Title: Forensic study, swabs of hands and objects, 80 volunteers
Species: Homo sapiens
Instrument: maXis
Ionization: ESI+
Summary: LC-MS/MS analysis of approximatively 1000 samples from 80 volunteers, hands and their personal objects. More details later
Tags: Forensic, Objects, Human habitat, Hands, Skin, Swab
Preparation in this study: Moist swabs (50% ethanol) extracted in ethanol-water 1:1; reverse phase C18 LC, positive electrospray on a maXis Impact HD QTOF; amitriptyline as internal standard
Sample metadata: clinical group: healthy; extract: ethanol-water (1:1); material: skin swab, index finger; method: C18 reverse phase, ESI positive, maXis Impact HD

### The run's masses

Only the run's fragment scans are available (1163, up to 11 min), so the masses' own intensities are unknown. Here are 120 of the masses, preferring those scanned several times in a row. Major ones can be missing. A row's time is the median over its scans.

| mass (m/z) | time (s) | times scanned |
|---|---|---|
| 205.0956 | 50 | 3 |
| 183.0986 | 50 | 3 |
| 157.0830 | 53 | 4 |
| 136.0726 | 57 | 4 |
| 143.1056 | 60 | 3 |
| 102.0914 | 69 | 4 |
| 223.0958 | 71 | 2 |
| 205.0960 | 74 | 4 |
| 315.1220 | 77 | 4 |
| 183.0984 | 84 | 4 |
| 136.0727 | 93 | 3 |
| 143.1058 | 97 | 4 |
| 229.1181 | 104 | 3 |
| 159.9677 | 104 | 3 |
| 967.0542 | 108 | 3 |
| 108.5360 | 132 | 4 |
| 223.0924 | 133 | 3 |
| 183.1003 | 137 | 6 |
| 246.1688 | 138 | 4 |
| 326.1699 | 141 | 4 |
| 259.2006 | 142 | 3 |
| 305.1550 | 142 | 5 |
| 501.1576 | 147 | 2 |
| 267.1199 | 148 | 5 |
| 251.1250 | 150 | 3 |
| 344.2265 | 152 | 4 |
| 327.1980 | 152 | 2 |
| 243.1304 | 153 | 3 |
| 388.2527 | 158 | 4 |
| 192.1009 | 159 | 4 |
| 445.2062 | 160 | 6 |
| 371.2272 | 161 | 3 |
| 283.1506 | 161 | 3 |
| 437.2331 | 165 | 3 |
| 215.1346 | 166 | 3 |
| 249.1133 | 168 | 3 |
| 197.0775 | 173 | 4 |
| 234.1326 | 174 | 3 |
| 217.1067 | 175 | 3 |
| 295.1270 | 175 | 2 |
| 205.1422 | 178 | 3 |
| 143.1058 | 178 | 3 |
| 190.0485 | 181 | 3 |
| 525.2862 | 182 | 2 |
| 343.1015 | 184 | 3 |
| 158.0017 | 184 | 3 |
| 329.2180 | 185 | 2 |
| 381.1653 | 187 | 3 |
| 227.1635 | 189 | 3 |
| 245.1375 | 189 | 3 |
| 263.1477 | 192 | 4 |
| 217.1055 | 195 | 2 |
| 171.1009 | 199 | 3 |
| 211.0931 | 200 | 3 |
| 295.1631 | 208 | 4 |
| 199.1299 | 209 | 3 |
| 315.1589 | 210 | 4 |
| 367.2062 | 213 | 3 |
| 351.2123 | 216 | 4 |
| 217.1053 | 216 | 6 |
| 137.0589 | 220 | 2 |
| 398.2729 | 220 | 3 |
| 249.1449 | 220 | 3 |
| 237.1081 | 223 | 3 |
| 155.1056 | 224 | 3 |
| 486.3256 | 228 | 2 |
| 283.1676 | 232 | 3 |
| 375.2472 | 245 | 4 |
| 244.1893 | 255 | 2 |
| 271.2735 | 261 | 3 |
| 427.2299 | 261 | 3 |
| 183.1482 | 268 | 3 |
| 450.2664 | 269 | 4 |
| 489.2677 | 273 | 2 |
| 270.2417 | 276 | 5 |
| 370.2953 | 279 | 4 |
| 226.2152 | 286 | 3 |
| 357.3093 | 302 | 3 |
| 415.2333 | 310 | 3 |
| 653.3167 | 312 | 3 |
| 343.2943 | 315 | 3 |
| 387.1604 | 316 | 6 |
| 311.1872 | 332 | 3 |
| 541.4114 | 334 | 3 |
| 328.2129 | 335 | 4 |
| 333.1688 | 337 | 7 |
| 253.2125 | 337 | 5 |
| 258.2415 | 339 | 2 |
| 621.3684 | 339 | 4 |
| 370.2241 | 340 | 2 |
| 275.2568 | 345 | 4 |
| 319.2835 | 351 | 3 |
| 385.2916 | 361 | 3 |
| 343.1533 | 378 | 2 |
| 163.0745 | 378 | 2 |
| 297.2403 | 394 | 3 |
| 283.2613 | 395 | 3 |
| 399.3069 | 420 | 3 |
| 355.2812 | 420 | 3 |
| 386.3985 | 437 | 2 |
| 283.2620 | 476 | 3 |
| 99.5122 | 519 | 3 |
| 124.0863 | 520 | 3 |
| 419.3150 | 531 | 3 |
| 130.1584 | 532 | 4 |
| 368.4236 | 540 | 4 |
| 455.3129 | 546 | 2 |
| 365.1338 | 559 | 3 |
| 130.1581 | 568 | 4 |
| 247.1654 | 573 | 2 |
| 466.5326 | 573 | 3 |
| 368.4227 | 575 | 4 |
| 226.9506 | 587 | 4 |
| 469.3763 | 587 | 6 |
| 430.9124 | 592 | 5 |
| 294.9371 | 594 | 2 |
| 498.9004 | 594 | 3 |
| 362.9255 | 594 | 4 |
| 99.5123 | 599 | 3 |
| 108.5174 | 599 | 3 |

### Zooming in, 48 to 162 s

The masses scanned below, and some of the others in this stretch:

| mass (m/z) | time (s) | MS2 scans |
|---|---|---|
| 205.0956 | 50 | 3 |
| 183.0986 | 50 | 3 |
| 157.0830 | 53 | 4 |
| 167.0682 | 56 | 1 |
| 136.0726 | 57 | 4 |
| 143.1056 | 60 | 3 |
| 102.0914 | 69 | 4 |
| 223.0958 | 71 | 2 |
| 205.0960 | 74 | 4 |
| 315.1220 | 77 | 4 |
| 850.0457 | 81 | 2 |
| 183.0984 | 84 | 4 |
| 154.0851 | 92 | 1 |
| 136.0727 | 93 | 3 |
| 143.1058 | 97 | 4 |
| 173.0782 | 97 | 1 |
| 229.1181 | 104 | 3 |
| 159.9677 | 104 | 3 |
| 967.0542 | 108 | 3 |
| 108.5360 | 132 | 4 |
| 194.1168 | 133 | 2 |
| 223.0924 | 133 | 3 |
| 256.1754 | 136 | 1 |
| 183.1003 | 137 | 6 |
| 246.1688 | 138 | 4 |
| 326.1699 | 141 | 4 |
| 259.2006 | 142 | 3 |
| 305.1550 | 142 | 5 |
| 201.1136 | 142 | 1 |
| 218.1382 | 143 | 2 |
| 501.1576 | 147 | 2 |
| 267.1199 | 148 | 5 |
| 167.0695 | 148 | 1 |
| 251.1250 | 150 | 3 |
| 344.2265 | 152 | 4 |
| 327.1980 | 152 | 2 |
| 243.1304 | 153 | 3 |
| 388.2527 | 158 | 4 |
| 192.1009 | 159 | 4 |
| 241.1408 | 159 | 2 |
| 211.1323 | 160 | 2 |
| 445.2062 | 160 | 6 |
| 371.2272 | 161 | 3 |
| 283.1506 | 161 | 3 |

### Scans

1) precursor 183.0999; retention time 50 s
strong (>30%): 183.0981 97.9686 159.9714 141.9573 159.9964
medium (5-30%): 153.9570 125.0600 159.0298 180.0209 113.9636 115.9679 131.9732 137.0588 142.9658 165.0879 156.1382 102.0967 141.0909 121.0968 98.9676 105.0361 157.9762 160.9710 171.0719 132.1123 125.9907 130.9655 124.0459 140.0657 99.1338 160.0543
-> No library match. Formula: undetermined. Neutral losses: C2H6O to 137.0588. Small ions: 132.1123 C5H14N3O+, 125.0600 C7H9O2+.

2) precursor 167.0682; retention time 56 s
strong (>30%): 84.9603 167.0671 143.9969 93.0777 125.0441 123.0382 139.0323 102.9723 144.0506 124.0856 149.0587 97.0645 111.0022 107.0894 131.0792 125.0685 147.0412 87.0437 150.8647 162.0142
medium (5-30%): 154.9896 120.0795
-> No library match. Formula: undetermined. Neutral losses: H2O to 149.0587. Small ions: 87.0437 C4H7O2+.

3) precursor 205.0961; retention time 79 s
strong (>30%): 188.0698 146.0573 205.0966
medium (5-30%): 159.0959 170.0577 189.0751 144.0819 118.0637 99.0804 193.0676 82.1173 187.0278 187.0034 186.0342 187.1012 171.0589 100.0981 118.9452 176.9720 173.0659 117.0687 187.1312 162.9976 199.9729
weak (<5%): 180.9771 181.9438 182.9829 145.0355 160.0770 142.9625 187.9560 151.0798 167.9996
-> Fragment formulas: 188.0698 C11H10NO2+, 118.0637 C8H8N+, 117.0687 C9H9+. Ion C11H13N2O2+, likely [M+H]+ of C11H12N2O2; structure open. (p = 0.95).
Ranked candidates for C11H12N2O2 [M+H]+: Tryptophan, NC(Cc1c[nH]c2ccccc12)C(=O)O: 0.09; 2-(1H-indol-3-ylmethylamino)acetic acid, O=C(O)CNCc1c[nH]c2ccccc12: 0.08; none of these: 0.83

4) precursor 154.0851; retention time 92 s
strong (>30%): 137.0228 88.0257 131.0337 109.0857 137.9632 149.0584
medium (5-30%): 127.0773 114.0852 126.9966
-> Ion formula probably C8H12NO2+. Much of the strong signal is not assigned to this ion.

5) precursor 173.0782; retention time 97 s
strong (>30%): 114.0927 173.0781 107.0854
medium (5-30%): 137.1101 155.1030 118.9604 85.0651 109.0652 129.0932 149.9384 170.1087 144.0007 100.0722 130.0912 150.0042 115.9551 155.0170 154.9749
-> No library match. Formula: undetermined.

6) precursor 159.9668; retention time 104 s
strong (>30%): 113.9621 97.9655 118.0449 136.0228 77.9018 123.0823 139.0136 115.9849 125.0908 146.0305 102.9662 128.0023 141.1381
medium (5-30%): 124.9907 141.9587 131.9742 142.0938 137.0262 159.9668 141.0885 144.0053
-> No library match. Formula: undetermined. Neutral losses: CH2O2 to 113.9621.

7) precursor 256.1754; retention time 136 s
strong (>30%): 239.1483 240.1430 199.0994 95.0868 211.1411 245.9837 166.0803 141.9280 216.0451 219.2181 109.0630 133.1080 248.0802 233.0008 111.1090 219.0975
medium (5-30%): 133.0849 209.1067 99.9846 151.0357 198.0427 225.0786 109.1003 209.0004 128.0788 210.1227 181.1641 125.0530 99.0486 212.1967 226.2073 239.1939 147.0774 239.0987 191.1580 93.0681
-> Ion formula probably C10H26NO6+. A better scan would help confirm this. Much of the strong signal is not assigned to this ion.

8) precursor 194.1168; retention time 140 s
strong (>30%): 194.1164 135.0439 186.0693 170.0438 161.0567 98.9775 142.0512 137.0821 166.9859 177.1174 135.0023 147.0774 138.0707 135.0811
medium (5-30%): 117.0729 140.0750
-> Ion C11H16NO2+, likely [M+H]+ of C11H15NO2; structure open. Much of the strong signal is not assigned to this ion.

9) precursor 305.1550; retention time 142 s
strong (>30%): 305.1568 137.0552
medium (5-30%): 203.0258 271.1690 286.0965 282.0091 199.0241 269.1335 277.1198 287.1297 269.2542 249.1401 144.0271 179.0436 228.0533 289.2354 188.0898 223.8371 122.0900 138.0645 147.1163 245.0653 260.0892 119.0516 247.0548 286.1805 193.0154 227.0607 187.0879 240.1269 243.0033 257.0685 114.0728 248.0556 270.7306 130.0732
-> Ion formula probably C12H26NaO7+. This ion alone may not settle the call. Much of the strong signal is not assigned to this ion.

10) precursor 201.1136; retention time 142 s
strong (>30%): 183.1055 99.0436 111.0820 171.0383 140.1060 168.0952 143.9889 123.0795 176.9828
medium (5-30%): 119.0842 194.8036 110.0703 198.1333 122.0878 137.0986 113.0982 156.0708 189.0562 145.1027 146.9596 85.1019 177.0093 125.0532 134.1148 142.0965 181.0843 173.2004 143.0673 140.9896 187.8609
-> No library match. Formula: undetermined. Neutral losses: CH2O2 + H2O to 137.0986. Small ions: 85.1019 C6H13+.

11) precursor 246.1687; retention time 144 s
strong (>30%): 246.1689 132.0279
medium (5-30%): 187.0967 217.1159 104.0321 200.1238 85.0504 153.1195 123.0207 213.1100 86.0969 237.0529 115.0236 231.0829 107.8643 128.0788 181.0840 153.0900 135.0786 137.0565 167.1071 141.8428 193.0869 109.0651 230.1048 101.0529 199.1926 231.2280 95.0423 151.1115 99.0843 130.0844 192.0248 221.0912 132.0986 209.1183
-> Peaks explained: 187.0967 C9H15O4+, 153.0900 C9H13O2+, 132.0279 C4H6NO4+, 86.0969 C5H12N+. Ion formula probably C12H24NO4+.

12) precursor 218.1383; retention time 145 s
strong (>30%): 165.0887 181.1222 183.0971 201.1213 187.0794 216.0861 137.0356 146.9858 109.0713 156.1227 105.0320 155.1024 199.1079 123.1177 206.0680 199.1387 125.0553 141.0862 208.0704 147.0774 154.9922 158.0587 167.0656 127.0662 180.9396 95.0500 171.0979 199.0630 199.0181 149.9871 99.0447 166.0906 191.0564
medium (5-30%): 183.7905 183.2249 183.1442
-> Assigned ions: 105.0320 C7H5O+, 99.0447 C5H7O2+. Ion formula probably C10H20NO4+. Much of the strong signal is not assigned to this ion.

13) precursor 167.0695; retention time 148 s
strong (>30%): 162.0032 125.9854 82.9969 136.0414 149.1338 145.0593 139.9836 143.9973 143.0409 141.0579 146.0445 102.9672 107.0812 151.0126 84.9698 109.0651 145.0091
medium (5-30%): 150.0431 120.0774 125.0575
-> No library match. Formula: undetermined. Neutral losses: NH3 to 150.0431. Small ions: 109.0651 C7H9O+.

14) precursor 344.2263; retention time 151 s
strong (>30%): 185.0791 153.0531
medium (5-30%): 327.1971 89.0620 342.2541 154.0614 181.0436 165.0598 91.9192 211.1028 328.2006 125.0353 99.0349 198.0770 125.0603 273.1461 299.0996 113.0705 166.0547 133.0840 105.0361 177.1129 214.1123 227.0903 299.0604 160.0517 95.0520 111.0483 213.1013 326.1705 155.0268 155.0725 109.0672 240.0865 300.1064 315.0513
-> The ion is C14H34NO8+. A better scan would help confirm this.

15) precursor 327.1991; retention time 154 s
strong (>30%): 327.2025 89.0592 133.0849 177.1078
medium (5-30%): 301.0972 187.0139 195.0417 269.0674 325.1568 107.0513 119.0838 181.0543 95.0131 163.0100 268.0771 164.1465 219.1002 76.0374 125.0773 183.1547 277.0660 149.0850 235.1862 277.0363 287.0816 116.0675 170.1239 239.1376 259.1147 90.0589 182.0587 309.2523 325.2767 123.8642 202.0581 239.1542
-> Assigned product ions: 133.0849 C6H13O3+, 95.0131 C5H3O2+, 89.0592 C4H9O2+. Tentatively heptaethylene glycol, OCCOCCOCCOCCOCCOCCOCCO (C14H30O8, [M+H]+). Much of the strong signal is not assigned to this ion.

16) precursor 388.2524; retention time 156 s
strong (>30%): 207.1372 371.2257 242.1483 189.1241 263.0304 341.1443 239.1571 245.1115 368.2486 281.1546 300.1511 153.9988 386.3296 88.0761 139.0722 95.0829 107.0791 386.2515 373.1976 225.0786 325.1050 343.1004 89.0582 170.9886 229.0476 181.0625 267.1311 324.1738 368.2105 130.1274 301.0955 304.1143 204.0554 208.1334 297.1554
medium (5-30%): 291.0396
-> Ion formula probably C16H38NO9+. A better scan would help confirm this. Much of the strong signal is not assigned to this ion.

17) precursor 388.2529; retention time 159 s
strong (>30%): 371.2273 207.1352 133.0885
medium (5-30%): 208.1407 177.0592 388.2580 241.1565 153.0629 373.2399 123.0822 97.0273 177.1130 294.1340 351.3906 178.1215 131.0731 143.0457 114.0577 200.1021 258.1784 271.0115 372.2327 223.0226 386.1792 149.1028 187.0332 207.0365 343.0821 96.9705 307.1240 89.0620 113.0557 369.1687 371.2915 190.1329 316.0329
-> Ion formula probably C16H38NO9+. A better scan would help confirm this. Much of the strong signal is not assigned to this ion.

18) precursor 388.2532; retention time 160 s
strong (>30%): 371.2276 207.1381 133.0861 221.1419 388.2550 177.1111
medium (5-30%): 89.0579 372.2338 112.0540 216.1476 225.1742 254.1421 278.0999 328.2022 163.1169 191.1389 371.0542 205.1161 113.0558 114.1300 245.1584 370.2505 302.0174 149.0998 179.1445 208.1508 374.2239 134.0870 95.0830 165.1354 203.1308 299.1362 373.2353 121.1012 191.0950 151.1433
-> Ion formula probably C16H38NO9+. A better scan would help confirm this.

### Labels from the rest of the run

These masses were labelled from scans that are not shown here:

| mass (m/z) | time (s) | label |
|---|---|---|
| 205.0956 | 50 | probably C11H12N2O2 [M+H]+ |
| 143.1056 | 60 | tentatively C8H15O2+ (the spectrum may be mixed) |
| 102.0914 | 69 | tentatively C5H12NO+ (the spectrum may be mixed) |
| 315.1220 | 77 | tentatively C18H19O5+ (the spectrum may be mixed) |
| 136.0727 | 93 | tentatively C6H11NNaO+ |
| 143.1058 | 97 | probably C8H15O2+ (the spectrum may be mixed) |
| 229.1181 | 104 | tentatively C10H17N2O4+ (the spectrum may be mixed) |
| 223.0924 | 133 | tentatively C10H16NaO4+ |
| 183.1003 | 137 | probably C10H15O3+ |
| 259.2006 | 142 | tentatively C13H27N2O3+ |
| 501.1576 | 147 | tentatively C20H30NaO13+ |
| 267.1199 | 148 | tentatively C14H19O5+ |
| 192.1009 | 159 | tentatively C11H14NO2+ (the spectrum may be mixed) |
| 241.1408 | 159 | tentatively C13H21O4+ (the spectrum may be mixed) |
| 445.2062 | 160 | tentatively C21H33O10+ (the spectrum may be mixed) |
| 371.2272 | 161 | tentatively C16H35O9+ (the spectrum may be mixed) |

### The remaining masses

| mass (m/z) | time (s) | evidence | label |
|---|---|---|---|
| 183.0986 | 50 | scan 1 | unknown |
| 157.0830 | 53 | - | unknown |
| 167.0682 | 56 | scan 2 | unknown |
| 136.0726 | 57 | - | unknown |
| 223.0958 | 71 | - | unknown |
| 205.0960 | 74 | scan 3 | probably C11H12N2O2 [M+H]+ |
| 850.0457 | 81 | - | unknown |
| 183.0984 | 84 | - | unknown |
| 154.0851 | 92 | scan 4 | tentatively C8H12NO2+ (the spectrum may be mixed) |
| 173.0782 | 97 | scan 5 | unknown |
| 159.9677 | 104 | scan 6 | unknown |
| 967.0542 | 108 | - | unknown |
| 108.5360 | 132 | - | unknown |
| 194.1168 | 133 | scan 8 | probably C11H15NO2 [M+H]+ (the spectrum may be mixed) |
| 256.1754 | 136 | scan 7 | tentatively C10H26NO6+ (the spectrum may be mixed), in a PEG-type series, so probably a contaminant |
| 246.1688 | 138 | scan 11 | tentatively C12H24NO4+ |
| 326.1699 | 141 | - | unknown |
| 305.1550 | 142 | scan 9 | tentatively C12H26NaO7+ (the spectrum may be mixed), in a PEG-type series, so probably a contaminant |
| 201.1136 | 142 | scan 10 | unknown |
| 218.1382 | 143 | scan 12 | tentatively C10H20NO4+ (the spectrum may be mixed) |
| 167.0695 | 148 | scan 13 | unknown |
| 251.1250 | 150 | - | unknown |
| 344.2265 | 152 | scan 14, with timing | probably [M+NH4]+ of the molecule that gives 327.1980 (tentatively heptaethylene glycol), usually a lab contaminant |
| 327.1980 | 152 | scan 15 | tentatively heptaethylene glycol, C14H30O8 [M+H]+ (the spectrum may be mixed), usually a lab contaminant |
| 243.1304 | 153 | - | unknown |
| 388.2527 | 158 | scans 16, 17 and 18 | tentatively C16H38NO9+ (the spectrum may be mixed), in a PEG-type series, so probably a contaminant |
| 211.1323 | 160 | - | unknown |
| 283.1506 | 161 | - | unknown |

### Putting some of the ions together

- At 152 s, 2 masses probably come from one molecule, tentatively heptaethylene glycol (C14H30O8), usually a lab contaminant: 327.1980 [M+H]+ and 344.2265 [M+NH4]+.